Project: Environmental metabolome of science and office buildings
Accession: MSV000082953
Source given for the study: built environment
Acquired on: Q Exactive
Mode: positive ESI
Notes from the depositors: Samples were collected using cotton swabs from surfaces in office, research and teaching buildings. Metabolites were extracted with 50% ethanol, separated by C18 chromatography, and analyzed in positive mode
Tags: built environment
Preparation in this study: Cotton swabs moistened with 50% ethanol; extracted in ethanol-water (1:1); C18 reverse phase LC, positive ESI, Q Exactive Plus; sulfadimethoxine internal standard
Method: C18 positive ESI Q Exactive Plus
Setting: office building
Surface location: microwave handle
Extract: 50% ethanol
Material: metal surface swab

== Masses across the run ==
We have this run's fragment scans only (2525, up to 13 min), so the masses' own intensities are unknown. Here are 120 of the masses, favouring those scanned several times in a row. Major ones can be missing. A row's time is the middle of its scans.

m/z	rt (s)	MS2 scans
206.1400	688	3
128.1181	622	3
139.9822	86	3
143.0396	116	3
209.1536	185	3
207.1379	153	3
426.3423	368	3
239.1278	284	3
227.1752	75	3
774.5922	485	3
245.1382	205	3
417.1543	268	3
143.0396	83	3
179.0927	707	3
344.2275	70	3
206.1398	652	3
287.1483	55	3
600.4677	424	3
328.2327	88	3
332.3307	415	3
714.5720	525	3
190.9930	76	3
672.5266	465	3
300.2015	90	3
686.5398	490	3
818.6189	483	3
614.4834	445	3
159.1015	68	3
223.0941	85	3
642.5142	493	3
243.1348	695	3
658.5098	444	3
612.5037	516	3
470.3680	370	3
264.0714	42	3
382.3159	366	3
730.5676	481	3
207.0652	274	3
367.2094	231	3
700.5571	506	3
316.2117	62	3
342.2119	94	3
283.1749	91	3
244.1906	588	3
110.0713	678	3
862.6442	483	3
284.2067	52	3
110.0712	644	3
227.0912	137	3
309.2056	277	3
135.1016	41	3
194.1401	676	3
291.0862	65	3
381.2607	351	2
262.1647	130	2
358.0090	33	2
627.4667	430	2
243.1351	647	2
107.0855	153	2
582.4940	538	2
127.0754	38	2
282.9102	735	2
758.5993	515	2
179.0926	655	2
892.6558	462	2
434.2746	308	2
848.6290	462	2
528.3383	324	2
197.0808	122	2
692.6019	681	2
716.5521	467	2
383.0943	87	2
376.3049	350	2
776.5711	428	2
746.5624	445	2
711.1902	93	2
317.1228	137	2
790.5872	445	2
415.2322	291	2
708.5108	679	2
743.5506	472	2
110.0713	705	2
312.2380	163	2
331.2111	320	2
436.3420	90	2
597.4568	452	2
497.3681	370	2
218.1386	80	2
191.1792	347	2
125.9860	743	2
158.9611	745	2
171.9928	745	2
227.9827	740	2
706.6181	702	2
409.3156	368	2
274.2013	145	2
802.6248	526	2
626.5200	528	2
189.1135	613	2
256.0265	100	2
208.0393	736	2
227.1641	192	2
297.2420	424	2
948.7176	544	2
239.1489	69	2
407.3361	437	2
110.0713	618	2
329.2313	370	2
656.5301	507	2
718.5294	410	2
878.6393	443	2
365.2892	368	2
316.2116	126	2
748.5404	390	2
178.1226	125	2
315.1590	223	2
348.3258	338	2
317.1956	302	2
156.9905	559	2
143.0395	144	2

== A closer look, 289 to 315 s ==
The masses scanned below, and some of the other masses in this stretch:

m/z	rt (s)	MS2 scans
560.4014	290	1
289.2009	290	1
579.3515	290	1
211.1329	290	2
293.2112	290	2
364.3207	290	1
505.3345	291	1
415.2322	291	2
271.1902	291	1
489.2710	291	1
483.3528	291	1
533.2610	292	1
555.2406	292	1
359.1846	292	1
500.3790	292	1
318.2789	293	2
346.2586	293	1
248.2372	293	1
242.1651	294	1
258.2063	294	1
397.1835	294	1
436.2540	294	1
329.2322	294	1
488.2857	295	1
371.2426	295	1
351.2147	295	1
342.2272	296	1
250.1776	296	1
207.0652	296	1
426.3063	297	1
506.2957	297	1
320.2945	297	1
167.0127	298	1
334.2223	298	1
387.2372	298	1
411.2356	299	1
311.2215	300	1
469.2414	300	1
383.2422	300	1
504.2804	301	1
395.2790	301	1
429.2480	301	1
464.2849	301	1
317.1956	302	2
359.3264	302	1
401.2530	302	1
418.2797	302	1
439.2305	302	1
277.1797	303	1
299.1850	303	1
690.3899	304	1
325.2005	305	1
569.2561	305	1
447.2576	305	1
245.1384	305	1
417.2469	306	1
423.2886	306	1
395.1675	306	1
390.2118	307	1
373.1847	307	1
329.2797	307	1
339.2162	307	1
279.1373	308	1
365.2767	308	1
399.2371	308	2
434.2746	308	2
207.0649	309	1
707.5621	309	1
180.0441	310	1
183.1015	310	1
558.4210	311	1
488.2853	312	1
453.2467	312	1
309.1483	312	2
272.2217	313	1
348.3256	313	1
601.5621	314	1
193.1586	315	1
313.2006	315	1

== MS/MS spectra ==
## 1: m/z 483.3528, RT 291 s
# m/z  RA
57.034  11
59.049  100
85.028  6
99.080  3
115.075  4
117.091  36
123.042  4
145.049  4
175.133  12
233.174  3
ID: [M+H]+ of PPG (8) (C24H50O9); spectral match. CC(O)COC(C)COC(C)COC(C)COC(C)COC(C)COC(C)COC(C)CO.
Peak assignments: 57.034 C3H5O+; 59.049 C3H7O+; 99.080 C6H11O+; 115.075 C6H11O2+; 117.091 C6H13O2+; 175.133 C9H19O3+; 233.174 C12H25O4+

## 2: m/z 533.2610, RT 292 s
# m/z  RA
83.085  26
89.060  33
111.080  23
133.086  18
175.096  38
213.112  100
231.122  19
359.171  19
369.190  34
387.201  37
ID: Tentative composition C25H41O12+. (p = 0.55).
Peak assignments: 83.085 C6H11+; 89.060 C4H9O2+; 111.080 C7H11O+; 133.086 C6H13O3+; 175.096 C8H15O4+; 213.112 C11H17O4+; 231.122 C11H19O5+; 359.171 C17H27O8+; 369.190 C19H29O7+; 387.201 C19H31O8+

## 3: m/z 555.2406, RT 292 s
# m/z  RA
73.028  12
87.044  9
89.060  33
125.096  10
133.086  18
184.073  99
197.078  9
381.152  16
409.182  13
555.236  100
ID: Mass differences fit C6H10O4 to 409.182. Small ions: 133.086 C6H13O3+, 125.096 C8H13O+, 89.060 C4H9O2+, 87.044 C4H7O2+, 73.028 C3H5O2+. Candidate ion formulas, none certain: C25H40NaO12+ 0.34.

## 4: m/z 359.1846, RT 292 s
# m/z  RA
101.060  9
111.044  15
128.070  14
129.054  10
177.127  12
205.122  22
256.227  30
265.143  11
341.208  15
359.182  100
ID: Small ions: 129.054 C6H9O3+, 128.070 C6H10NO2+, 111.044 C6H7O2+, 101.060 C5H9O2+.

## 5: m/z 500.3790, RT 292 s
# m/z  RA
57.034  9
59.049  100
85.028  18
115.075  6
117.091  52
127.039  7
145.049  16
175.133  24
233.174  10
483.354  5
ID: Appears at about the same time as scan 1, and together they fit one molecule, C24H50O9, as [M+H]+ there and [M+NH4]+ here. Tentatively PPG (8), CC(O)COC(C)COC(C)COC(C)COC(C)COC(C)COC(C)COC(C)CO (C24H50O9, [M+NH4]+). (p = 0.70). Class: Organooxygen compounds.
Peak assignments: 57.034 C3H5O+; 59.049 C3H7O+; 85.028 C4H5O2+; 115.075 C6H11O2+; 117.091 C6H13O2+; 127.039 C6H7O3+; 145.049 C6H9O4+; 175.133 C9H19O3+; 233.174 C12H25O4+; 483.354 C24H51O9+ loss of NH3
Candidates for C24H50O9 [M+NH4]+, with the chance of each: 0.70 PPG (8), CC(O)COC(C)COC(C)COC(C)COC(C)COC(C)COC(C)COC(C)CO; 0.06 CC(O)COC(C)COC(C)COC(C)COCC(C)OCC(C)OCC(C)OCC(C)O; 0.24 not listed

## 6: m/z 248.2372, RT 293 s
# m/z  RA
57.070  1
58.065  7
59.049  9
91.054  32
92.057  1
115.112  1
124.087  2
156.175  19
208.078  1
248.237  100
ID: [M]+ of C17H30N, probably Benzyl-dimethyl-octylammonium, CCCCCCCC[N+](C)(C)Cc1ccccc1. (p = 0.76). Class: Benzene and substituted derivatives.
Peak assignments: 57.070 C4H9+ (piece *CCCC); 58.065 C3H8N+ dimethyliminium; 91.054 C7H7+ benzyl/tropylium; 156.175 C10H22N+ loss of C7H8; 248.237 C17H30N+ precursor
Candidates for C17H30N [M]+, with the chance of each: 0.76 Benzyl-dimethyl-octylammonium, CCCCCCCC[N+](C)(C)Cc1ccccc1; 0.24 not listed

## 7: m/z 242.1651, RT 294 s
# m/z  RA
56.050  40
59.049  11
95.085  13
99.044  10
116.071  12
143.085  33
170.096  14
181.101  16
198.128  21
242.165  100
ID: Tentative composition C15H20N3+. (p = 0.59).
Peak assignments: 56.050 C3H6N+; 95.085 C7H11+; 143.085 C11H11+ loss of C4H9N3; 170.096 C12H12N+ loss of C3H8N2; 181.101 C14H13+ loss of CH7N3; 198.128 C14H16N+ loss of CH4N2; 242.165 C15H20N3+ precursor

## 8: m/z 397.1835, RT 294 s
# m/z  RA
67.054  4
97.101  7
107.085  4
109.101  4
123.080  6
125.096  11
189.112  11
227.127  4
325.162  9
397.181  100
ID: Tentative composition C18H30NaO8+. Another ion of the same compound would help confirm this. (p = 0.73).
Peak assignments: 67.054 C5H7+; 97.101 C7H13+; 107.085 C8H11+; 109.101 C8H13+; 123.080 C8H11O+; 125.096 C8H13O+; 189.112 C9H17O4+; 227.127 C12H19O4+; 325.162 C15H26NaO6+ loss of C3H4O2; 397.181 C18H30NaO8+ precursor

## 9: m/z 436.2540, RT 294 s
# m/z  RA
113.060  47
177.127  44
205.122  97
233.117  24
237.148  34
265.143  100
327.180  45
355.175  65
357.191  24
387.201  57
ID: The ion is C20H38NO9+. A better scan would help confirm this. (p = 0.91).
Peak assignments: 113.060 C6H9O2+; 177.127 C12H17O+; 205.122 C13H17O2+; 233.117 C14H17O3+; 237.148 C14H21O3+; 327.180 C17H27O6+; 355.175 C18H27O7+; 357.191 C18H29O7+; 387.201 C19H31O8+

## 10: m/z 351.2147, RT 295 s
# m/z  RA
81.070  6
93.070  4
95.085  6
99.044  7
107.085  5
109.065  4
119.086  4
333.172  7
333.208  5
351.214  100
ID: Likely formula C18H32O5 ([M+Na]+, ion C18H32NaO5+). Another ion of the same compound would help confirm this. (p = 0.72).
Peak assignments: 81.070 C6H9+; 93.070 C7H9+; 95.085 C7H11+; 99.044 C5H7O2+; 107.085 C8H11+; 109.065 C7H9O+; 119.086 C9H11+; 351.214 C18H32NaO5+ precursor

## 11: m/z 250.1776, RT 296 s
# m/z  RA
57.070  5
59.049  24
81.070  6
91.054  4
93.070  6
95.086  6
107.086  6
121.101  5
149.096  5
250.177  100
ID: [M+Na]+ of C13H25NO2; a weak lead is 13-aminotridec-8-enoic acid, NCCCCC=CCCCCCCC(=O)O or something close to it. (p = 0.62). Class: Fatty Acyls. Another ion of the same compound would help confirm this.
Peak assignments: 57.070 C4H9+; 59.049 C3H7O+; 81.070 C6H9+; 91.054 C7H7+; 93.070 C7H9+; 95.086 C7H11+; 107.086 C8H11+; 121.101 C9H13+; 149.096 C10H13O+; 250.177 C13H25NNaO2+ precursor

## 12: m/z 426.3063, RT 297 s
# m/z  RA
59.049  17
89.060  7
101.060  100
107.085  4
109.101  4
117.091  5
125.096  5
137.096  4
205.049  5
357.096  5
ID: Likely formula C20H40O8 ([M+NH4]+, ion C20H44NO8+). A better scan would help confirm this. (p = 0.85).
Peak assignments: 59.049 C3H7O+; 89.060 C4H9O2+; 101.060 C5H9O2+; 107.085 C8H11+; 117.091 C6H13O2+; 125.096 C8H13O+
Candidates for C20H40O8 [M+NH4]+, with the chance of each: 0.10 CC(=O)OCC(C)OCC(C)OCC(C)OCC(C)OCC(C)OCC(C)O (in silico); 0.03 CC(=O)OC(C)COC(C)COC(C)COC(C)COC(C)COC(C)CO (in silico); 0.87 not listed

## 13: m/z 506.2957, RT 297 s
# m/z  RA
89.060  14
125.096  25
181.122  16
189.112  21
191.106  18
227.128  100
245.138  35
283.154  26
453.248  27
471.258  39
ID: Likely formula C24H40O10 ([M+NH4]+, ion C24H44NO10+). (p = 0.86).
Peak assignments: 89.060 C4H9O2+; 125.096 C8H13O+; 181.122 C11H17O2+; 189.112 C9H17O4+; 191.106 C12H15O2+; 227.128 C12H19O4+; 245.138 C12H21O5+; 283.154 C15H23O5+; 453.248 C24H37O8+ loss of 2 H2O + NH3; 471.258 C24H39O9+ loss of H2O + NH3

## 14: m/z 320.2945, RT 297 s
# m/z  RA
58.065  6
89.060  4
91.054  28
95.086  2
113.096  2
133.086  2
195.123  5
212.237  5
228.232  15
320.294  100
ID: Likely formula C21H38NO ([M]+, ion C21H38NO+). (p = 0.85).
Peak assignments: 58.065 C3H8N+; 91.054 C7H7+; 95.086 C7H11+; 113.096 C7H13O+; 212.237 C14H30N+; 228.232 C14H30NO+ loss of C7H8; 320.294 C21H38NO+ precursor
Candidates for C21H38NO [M]+, with the chance of each: 0.49 benzyl-(12-hydroxydodecyl)-dimethylazanium, C[N+](C)(CCCCCCCCCCCCO)Cc1ccccc1; 0.08 benzyl-(11-hydroxydodecyl)-dimethylazanium, CC(O)CCCCCCCCCC[N+](C)(C)Cc1ccccc1; 0.05 benzyl-(2-hydroxydodecyl)-dimethylazanium, CCCCCCCCCCC(O)C[N+](C)(C)Cc1ccccc1; 0.38 not listed

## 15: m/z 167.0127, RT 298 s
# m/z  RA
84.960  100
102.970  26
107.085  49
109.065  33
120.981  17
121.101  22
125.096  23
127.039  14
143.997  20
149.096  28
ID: Likely inorganic or metal-containing ion. A better scan would help confirm this. (p = 0.78)

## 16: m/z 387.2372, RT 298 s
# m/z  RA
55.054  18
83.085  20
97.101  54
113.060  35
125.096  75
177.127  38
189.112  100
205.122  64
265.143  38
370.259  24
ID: Tentative composition C20H35O7+. (p = 0.61).
Peak assignments: 55.054 C4H7+; 83.085 C6H11+; 97.101 C7H13+; 113.060 C6H9O2+; 125.096 C8H13O+; 177.127 C12H17O+; 189.112 C9H17O4+; 205.122 C13H17O2+

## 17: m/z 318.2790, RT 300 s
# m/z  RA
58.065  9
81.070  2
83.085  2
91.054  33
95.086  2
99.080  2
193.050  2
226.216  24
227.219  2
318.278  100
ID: Likely formula C21H36NO ([M]+, ion C21H36NO+). (p = 0.88). Class: Benzene and substituted derivatives.
Peak assignments: 58.065 C3H8N+; 81.070 C6H9+; 83.085 C6H11+; 91.054 C7H7+; 95.086 C7H11+; 99.080 C6H11O+; 226.216 C14H28NO+ loss of C7H8; 318.278 C21H36NO+ precursor
Candidates for C21H36NO [M]+, with the chance of each: 0.23 CC(=O)CCCCCCCCCC[N+](C)(C)Cc1ccccc1 (in silico); 0.77 not listed

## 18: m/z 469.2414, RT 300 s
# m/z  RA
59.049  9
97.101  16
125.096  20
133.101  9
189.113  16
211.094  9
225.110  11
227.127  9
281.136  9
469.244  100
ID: Small ions: 133.101 C10H13+, 125.096 C8H13O+, 97.101 C7H13+, 59.049 C3H7O+.

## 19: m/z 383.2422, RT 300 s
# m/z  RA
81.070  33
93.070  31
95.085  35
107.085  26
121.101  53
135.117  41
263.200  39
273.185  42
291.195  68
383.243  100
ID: Tentative composition C21H35O6+. (p = 0.74).
Peak assignments: 81.070 C6H9+; 93.070 C7H9+; 95.085 C7H11+; 107.085 C8H11+; 121.101 C9H13+; 135.117 C10H15+; 263.200 C17H27O2+; 273.185 C18H25O2+; 291.195 C18H27O3+ loss of C3H8O3; 383.243 C21H35O6+ precursor

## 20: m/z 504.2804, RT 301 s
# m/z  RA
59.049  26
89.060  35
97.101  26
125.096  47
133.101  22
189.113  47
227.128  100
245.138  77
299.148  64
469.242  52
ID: Tentative composition C24H42NO10+.
Peak assignments: 59.049 C3H7O+; 89.060 C4H9O2+; 97.101 C7H13+; 125.096 C8H13O+; 133.101 C10H13+; 189.113 C9H17O4+; 227.128 C12H19O4+; 245.138 C12H21O5+; 299.148 C15H23O6+; 469.242 C24H37O9+ loss of H2O + NH3

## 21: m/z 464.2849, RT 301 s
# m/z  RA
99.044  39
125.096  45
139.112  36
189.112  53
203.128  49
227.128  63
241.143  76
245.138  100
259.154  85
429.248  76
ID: Tentative composition C22H42NO9+.
Peak assignments: 99.044 C5H7O2+; 125.096 C8H13O+; 139.112 C9H15O+; 189.112 C9H17O4+; 203.128 C10H19O4+; 227.128 C12H19O4+; 241.143 C13H21O4+; 245.138 C12H21O5+; 259.154 C13H23O5+; 429.248 C22H37O8+ loss of H2O + NH3

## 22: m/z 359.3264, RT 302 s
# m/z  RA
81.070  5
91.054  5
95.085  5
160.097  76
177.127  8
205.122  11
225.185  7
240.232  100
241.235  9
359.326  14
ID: [M]+ of C20H43N2O3; a weak lead is CCCCCCCCCCCC(=O)NCCC[N+](C)(C)CC(O)CO or something close to it. (p = 0.70).
Peak assignments: 81.070 C6H9+; 91.054 C7H7+; 95.085 C7H11+; 160.097 C7H14NO3+; 177.127 C12H17O+; 240.232 C15H30NO+; 359.326 C20H43N2O3+ precursor

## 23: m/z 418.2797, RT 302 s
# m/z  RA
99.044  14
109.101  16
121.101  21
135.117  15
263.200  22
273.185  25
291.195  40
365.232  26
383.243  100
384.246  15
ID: A weak lead: MG 18:3;O3, C21H36O7, [M+NH4]+. (p = 0.54).
Peak assignments: 99.044 C5H7O2+; 109.101 C8H13+; 121.101 C9H13+; 135.117 C10H15+; 273.185 C18H25O2+; 291.195 C18H27O3+; 365.232 C21H33O5+ loss of 2 H2O + NH3; 383.243 C21H35O6+ loss of H2O + NH3

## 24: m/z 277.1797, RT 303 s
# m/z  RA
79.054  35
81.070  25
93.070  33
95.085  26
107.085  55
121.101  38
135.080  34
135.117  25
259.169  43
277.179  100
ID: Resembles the [M+H-2H2O]+ spectrum of FA 18:2;O3 (m/z 293.2111); the precursor differs by -CH4. That gives C17H25O3+. The link is tentative.
Peak assignments: 79.054 C6H7+; 81.070 C6H9+; 93.070 C7H9+; 95.085 C7H11+; 107.085 C8H11+; 121.101 C9H13+; 135.080 C9H11O+; 135.117 C10H15+; 259.169 C17H23O2+ loss of H2O; 277.179 C17H25O3+ precursor

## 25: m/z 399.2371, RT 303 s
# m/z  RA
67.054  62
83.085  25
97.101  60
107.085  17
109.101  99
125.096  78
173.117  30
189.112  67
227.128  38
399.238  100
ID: Likely formula C21H34O7 ([M+H]+, ion C21H35O7+). (p = 0.72).
Peak assignments: 67.054 C5H7+; 83.085 C6H11+; 97.101 C7H13+; 107.085 C8H11+; 109.101 C8H13+; 125.096 C8H13O+; 173.117 C9H17O3+; 189.112 C9H17O4+; 227.128 C12H19O4+; 399.238 C21H35O7+ precursor

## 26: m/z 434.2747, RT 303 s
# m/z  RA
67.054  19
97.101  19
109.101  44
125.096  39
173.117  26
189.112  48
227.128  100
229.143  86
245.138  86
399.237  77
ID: Likely formula C21H36O8 ([M+NH4]+, ion C21H40NO8+). (p = 0.99).
Peak assignments: 67.054 C5H7+; 97.101 C7H13+; 109.101 C8H13+; 125.096 C8H13O+; 173.117 C9H17O3+; 189.112 C9H17O4+; 227.128 C12H19O4+; 229.143 C12H21O4+; 245.138 C12H21O5+; 399.237 C21H35O7+ loss of H2O + NH3

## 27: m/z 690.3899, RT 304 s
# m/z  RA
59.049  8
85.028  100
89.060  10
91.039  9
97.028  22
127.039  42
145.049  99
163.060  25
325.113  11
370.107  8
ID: [M+NH4]+ of C30H56O16; a weak lead is CCCCCCCCCCCCOC1OC(CO)C(OC2OC(CO)C(OC3OC(CO)C(O)C(O)C3O)C(O)C2O)C(O)C1O or something close to it. (p = 0.52).
Peak assignments: 59.049 C3H7O+; 85.028 C4H5O2+; 89.060 C4H9O2+; 91.039 C3H7O3+; 97.028 C5H5O2+; 127.039 C6H7O3+; 145.049 C6H9O4+; 163.060 C6H11O5+; 325.113 C12H21O10+
Candidates for C30H56O16 [M+NH4]+, with the chance of each: 0.19 CCCCCCCCCCCCOC1OC(CO)C(OC2OC(CO)C(OC3OC(CO)C(O)C(O)C3O)C(O)C2O)C(O)C1O; 0.06 CCCCCCCCCCCCOC1OC(CO)C(O)C(OC2OC(CO)C(O)C(OC3OC(CO)C(O)C(O)C3O)C2O)C1O; 0.75 not listed

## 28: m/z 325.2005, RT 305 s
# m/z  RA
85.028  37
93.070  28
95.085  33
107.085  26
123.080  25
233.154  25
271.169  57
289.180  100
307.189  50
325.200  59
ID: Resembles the [M+H-H2O]+ spectrum of FA 18:2;O3 (m/z 311.2217); the precursor differs by +O -H2. Ion formula C18H29O5+. The link is tentative.
Peak assignments: 93.070 C7H9+; 95.085 C7H11+; 107.085 C8H11+; 123.080 C8H11O+; 271.169 C18H23O2+ loss of 3 H2O; 289.180 C18H25O3+ loss of 2 H2O; 307.189 C18H27O4+ loss of H2O; 325.200 C18H29O5+ precursor

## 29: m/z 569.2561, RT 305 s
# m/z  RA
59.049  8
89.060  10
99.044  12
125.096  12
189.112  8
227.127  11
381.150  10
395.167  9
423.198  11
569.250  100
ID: Mass differences fit C6H10O4 to 423.198. Small ions: 125.096 C8H13O+, 99.044 C5H7O2+, 89.060 C4H9O2+, 59.049 C3H7O+.

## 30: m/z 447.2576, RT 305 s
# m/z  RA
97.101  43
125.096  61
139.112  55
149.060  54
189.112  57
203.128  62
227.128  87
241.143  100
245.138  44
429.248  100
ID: Tentative composition C22H39O9+.
Peak assignments: 97.101 C7H13+; 125.096 C8H13O+; 139.112 C9H15O+; 149.060 C9H9O2+; 189.112 C9H17O4+; 203.128 C10H19O4+; 227.128 C12H19O4+; 241.143 C13H21O4+; 245.138 C12H21O5+; 429.248 C22H37O8+ loss of H2O

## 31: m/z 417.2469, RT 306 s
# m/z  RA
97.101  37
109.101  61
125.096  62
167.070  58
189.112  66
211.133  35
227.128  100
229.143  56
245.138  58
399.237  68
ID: Elutes with scan 26, and the two masses fit one molecule, C21H36O8, as [M+NH4]+ there and [M+H]+ here. So this ion is probably C21H37O8+.
Peak assignments: 97.101 C7H13+; 109.101 C8H13+; 125.096 C8H13O+; 167.070 C9H11O3+; 189.112 C9H17O4+; 211.133 C12H19O3+; 227.128 C12H19O4+; 229.143 C12H21O4+; 245.138 C12H21O5+; 399.237 C21H35O7+ loss of H2O

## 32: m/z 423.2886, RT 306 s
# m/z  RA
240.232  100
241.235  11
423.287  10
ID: [M+H]+ of C20H42N2O5S; probably CCCCCCCCCCCC(=O)NCCC[N+](C)(C)CC(O)CS(=O)(=O)[O-] or a near isomer. (p = 0.77).
Peak assignments: 240.232 C15H30NO+; 423.287 C20H43N2O5S+ precursor

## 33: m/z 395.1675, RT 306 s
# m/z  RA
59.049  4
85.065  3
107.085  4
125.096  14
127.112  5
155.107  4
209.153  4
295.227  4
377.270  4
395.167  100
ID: Likely formula C18H28O8 ([M+Na]+, ion C18H28NaO8+). Another ion of the same compound would help confirm this. (p = 0.89).
Peak assignments: 59.049 C3H7O+; 85.065 C5H9O+; 107.085 C8H11+; 125.096 C8H13O+; 127.112 C8H15O+; 155.107 C9H15O2+; 209.153 C13H21O2+; 395.167 C18H28NaO8+ precursor

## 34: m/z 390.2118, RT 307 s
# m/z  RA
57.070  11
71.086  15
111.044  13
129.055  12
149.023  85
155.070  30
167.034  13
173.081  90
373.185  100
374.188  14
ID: Elutes with scan 33, and together they fit one molecule, C18H28O8, as [M+Na]+ there and [M+NH4]+ here. So this ion is probably C18H32NO8+.
Peak assignments: 57.070 C4H9+; 71.086 C5H11+; 111.044 C6H7O2+; 129.055 C6H9O3+; 149.023 C8H5O3+; 155.070 C8H11O3+; 167.034 C8H7O4+; 173.081 C8H13O4+; 373.185 C18H29O8+ loss of NH3

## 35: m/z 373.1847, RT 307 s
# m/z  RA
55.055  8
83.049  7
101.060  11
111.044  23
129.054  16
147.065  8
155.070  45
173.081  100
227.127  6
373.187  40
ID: Comes out with scan 33, and together they fit one molecule, C18H28O8, as [M+Na]+ there and [M+H]+ here. That would make the ion C18H29O8+.
Peak assignments: 55.055 C4H7+; 83.049 C5H7O+; 101.060 C5H9O2+; 111.044 C6H7O2+; 129.054 C6H9O3+; 147.065 C6H11O4+; 155.070 C8H11O3+; 173.081 C8H13O4+; 227.127 C12H19O4+; 373.187 C18H29O8+ precursor
Candidates for C18H28O8 [M+H]+, with the chance of each: 0.12 O=C1CCCCC(=O)OCCOC(=O)CCCCC(=O)OCCCCO1 (in silico); 0.03 O=C1CCCCC(=O)OCCCCOC(=O)CCC(=O)OCCCCO1 (in silico); 0.85 not listed

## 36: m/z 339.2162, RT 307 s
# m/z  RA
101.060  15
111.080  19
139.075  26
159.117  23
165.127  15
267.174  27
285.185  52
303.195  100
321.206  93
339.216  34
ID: The ion is C19H31O5+. (p = 0.99).
Peak assignments: 101.060 C5H9O2+; 111.080 C7H11O+; 139.075 C8H11O2+; 159.117 C12H15+; 165.127 C11H17O+; 267.174 C19H23O+; 285.185 C19H25O2+ loss of 3 H2O; 303.195 C19H27O3+ loss of 2 H2O; 321.206 C19H29O4+ loss of H2O; 339.216 C19H31O5+ precursor

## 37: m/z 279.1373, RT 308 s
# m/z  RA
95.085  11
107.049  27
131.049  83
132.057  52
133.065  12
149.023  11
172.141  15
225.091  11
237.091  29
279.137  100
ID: Tentative composition C19H19O2+. (p = 0.68).
Peak assignments: 95.085 C7H11+; 107.049 C7H7O+; 131.049 C9H7O+; 132.057 C9H8O+•; 133.065 C9H9O+; 225.091 C15H13O2+ loss of C4H6; 237.091 C16H13O2+ loss of C3H6; 279.137 C19H19O2+ precursor

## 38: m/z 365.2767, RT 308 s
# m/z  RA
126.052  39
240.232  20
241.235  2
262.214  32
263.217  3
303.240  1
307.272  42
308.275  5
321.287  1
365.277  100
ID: [M+Na]+ of C19H38N2O3: Lauramidopropyl betaine, CCCCCCCCCCCC(=O)NCCC[N+](C)(C)CC(=O)[O-], or an isomer much like it. (p = 0.94).
Peak assignments: 126.052 C4H9NNaO2+; 240.232 C15H30NO+; 262.214 C15H29NNaO+; 307.272 C17H36N2NaO+ loss of C2H2O2; 365.277 C19H38N2NaO3+ precursor

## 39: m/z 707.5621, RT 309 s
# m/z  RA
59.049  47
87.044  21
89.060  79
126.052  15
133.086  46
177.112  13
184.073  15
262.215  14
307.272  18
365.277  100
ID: Elutes with scan 38, and together they fit one molecule, C19H38N2O3, as [M+Na]+ there and [2M+Na]+ here. So this ion is probably C38H76N4NaO6+.
Peak assignments: 59.049 C3H7O+; 87.044 C4H7O2+; 126.052 C4H9NNaO2+; 262.215 C15H29NNaO+; 307.272 C17H36N2NaO+; 365.277 C19H38N2NaO3+

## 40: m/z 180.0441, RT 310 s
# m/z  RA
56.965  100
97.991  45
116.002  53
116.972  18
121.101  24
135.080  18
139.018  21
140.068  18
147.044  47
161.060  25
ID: No annotation.

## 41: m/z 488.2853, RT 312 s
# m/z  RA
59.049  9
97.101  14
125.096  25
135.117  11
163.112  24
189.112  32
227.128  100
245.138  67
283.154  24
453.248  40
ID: Mass differences fit H2O + NH3 to 453.248. Candidate ion formulas, none certain: C24H42NO9+ 0.87. Top candidate: [M+NH4]+ of C24H38O9. If C24H42NO9+: peaks explained: 453.248 C24H37O8+, 283.154 C15H23O5+, 245.138 C12H21O5+, 227.128 C12H19O4+, 189.112 C9H17O4+, 163.112 C11H15O+, 135.117 C10H15+, 125.096 C8H13O+, 97.101 C7H13+, 59.049 C3H7O+.

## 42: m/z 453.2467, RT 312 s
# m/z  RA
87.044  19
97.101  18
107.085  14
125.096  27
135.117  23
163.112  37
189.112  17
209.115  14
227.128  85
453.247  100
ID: The ion at 227.128 would be the monomer if this is a proton-bound dimer. Small ions: 163.112 C11H15O+, 135.117 C10H15+, 125.096 C8H13O+, 107.085 C8H11+, 97.101 C7H13+, 87.044 C4H7O2+. Candidate ion formulas, none certain: C24H37O8+ 0.17.

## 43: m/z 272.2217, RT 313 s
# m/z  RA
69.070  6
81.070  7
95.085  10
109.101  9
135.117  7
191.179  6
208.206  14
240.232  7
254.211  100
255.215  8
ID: Likely formula C15H29NO3 ([M+H]+, ion C15H30NO3+). (p = 0.97).
Peak assignments: 69.070 C5H9+; 81.070 C6H9+; 95.085 C7H11+; 109.101 C8H13+; 135.117 C10H15+; 191.179 C14H23+; 208.206 C14H26N+ loss of CH2O2 + H2O; 254.211 C15H28NO2+ loss of H2O
Candidates for C15H29NO3 [M+H]+, with the chance of each: 0.16 15-amino-15-oxopentadecanoic acid, NC(=O)CCCCCCCCCCCCCC(=O)O (in silico); 0.84 not listed

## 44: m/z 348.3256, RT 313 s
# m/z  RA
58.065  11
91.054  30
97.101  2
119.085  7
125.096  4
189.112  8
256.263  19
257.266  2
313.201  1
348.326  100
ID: Likely formula C23H42NO ([M]+, ion C23H42NO+). (p = 0.83).
Peak assignments: 58.065 C3H8N+; 91.054 C7H7+; 97.101 C7H13+; 119.085 C9H11+; 125.096 C8H13O+; 256.263 C16H34NO+ loss of C7H8; 348.326 C23H42NO+ precursor
Candidates for C23H42NO [M]+, with the chance of each: 0.18 C[N+](C)(CCCCCCCCCCCCCCO)Cc1ccccc1 (in silico); 0.82 not listed

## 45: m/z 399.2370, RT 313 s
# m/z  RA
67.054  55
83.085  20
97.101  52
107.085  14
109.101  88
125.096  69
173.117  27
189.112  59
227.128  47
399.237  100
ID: Elutes with scan 26, and together they fit one molecule, C21H36O8, as [M+NH4]+ there and [M+H-H2O]+ here. So this ion is probably C21H35O7+.
Peak assignments: 67.054 C5H7+; 83.085 C6H11+; 97.101 C7H13+; 107.085 C8H11+; 109.101 C8H13+; 125.096 C8H13O+; 173.117 C9H17O3+; 189.112 C9H17O4+; 227.128 C12H19O4+; 399.237 C21H35O7+ precursor

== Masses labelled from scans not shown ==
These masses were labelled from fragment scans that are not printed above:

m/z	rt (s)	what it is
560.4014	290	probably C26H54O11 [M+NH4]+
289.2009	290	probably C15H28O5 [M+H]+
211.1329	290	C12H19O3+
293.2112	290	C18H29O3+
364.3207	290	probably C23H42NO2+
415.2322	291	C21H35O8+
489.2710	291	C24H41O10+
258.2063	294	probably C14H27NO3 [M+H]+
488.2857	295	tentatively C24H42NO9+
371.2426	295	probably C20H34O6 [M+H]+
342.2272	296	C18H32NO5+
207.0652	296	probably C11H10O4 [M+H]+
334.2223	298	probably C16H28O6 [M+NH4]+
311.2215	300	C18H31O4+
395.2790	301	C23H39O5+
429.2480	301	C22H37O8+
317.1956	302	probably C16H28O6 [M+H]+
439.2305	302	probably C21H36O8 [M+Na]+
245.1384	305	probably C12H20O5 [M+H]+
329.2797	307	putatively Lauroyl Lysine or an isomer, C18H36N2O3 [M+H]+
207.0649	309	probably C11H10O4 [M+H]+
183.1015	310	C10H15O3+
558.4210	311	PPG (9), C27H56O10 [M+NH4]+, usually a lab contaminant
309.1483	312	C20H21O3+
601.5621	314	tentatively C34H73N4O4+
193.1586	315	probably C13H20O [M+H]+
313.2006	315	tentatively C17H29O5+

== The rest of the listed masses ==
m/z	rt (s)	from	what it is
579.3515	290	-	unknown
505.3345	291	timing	probably [M+Na]+ of the molecule that gives 483.3528 (putatively PPG (8)), usually a lab contaminant
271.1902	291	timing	probably [M+H-H2O]+ of the molecule that gives 289.2009 (C15H28O5)
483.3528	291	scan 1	putatively PPG (8), C24H50O9 [M+H]+, usually a lab contaminant
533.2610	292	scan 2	tentatively C25H41O12+
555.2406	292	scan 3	unknown
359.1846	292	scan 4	unknown
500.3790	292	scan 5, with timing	probably [M+NH4]+ of the molecule that gives 483.3528 (putatively PPG (8)), usually a lab contaminant
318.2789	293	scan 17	probably C21H36NO [M]+
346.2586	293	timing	probably [M+NH4]+ of the molecule that gives 351.2147 (C18H32O5)
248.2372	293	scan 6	likely Benzyl-dimethyl-octylammonium, C17H30N [M]+, usually a lab contaminant
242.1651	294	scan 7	tentatively C15H20N3+
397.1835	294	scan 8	tentatively C18H30NaO8+
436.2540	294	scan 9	probably C20H38NO9+
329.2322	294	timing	probably [M+H]+ of the molecule that gives 351.2147 (C18H32O5)
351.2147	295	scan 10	probably C18H32O5 [M+Na]+
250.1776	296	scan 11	tentatively 13-aminotridec-8-enoic acid or an isomer, C13H25NO2 [M+Na]+
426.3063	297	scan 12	probably C20H40O8 [M+NH4]+
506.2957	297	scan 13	probably C24H40O10 [M+NH4]+
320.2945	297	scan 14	probably C21H38NO [M]+
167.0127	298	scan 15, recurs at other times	probably an inorganic or metal-containing ion (perhaps background, or a peak's tail)
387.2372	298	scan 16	tentatively C20H35O7+
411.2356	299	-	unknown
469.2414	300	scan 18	unknown
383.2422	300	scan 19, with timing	probably [M+H-H2O]+ of the molecule that gives 418.2797 (tentatively MG 18:3;O3)
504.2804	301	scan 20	tentatively C24H42NO10+
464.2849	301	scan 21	tentatively C22H42NO9+
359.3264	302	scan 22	tentatively CCCCCCCCCCCC(=O)NCCC[N+](C)(C)CC(O)CO or an isomer, C20H43N2O3 [M]+, usually a lab contaminant
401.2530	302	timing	probably [M+H]+ of the molecule that gives 418.2797 (tentatively MG 18:3;O3)
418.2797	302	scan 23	tentatively MG 18:3;O3, C21H36O7 [M+NH4]+
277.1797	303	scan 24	C17H25O3+
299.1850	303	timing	probably [M+H-H2O]+ of the molecule that gives 317.1956 (C16H28O6)
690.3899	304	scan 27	tentatively CCCCCCCCCCCCOC1OC(CO)C(OC2OC(CO)C(OC3OC(CO)C(O)C(O)C3O)C(O)C2O)C(O)C1O or an isomer, C30H56O16 [M+NH4]+, usually a lab contaminant
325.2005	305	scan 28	C18H29O5+
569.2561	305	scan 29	unknown
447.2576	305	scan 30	tentatively C22H39O9+
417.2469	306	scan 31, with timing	probably [M+H]+ of the molecule that gives 434.2746 (C21H36O8)
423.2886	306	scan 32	likely CCCCCCCCCCCC(=O)NCCC[N+](C)(C)CC(O)CS(=O)(=O)[O-] or an isomer, C20H42N2O5S [M+H]+, usually a lab contaminant
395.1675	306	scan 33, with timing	probably [M+Na]+ of the molecule that gives 373.1847 (C18H28O8)
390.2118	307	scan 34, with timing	probably [M+NH4]+ of the molecule that gives 373.1847 (C18H28O8)
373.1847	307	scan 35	probably C18H28O8 [M+H]+
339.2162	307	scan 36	C19H31O5+
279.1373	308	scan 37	tentatively C19H19O2+
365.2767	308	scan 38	Lauramidopropyl betaine or an isomer, C19H38N2O3 [M+Na]+, usually a lab contaminant
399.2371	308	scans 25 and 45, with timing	probably [M+H-H2O]+ of the molecule that gives 434.2746 (C21H36O8)
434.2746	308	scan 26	probably C21H36O8 [M+NH4]+
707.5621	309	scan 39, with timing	probably [2M+Na]+ of the molecule that gives 365.2767 (Lauramidopropyl betaine or an isomer), usually a lab contaminant
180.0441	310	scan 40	unknown
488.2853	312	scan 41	unknown
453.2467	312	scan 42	unknown
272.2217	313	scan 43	probably C15H29NO3 [M+H]+
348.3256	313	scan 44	probably C23H42NO [M]+

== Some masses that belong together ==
- At 290 s, 2 masses probably come from one molecule, C15H28O5: 289.2009 [M+H]+ and 271.1902 [M+H-H2O]+.
- At 291 s, 3 masses probably come from one molecule, putatively PPG (8) (C24H50O9), usually a lab contaminant: 483.3528 [M+H]+, 505.3345 [M+Na]+ and 500.3790 [M+NH4]+.
- At 295 s, 3 masses probably come from one molecule, C18H32O5: 351.2147 [M+Na]+, 329.2322 [M+H]+ and 346.2586 [M+NH4]+.
- At 302 s, 2 masses probably come from one molecule, C16H28O6: 317.1956 [M+H]+ and 299.1850 [M+H-H2O]+.
- At 302 s, 3 masses probably come from one molecule, tentatively MG 18:3;O3 (C21H36O7): 418.2797 [M+NH4]+, 401.2530 [M+H]+ and 383.2422 [M+H-H2O]+.
- At 307 s, 3 masses probably come from one molecule, C18H28O8: 373.1847 [M+H]+, 395.1675 [M+Na]+ and 390.2118 [M+NH4]+.
- At 308 s, 2 masses probably come from one molecule, Lauramidopropyl betaine or an isomer (C19H38N2O3), usually a lab contaminant: 365.2767 [M+Na]+ and 707.5621 [2M+Na]+.
- At 308 s, 3 masses probably come from one molecule, C21H36O8: 434.2746 [M+NH4]+, 417.2469 [M+H]+ and 399.2371 [M+H-H2O]+.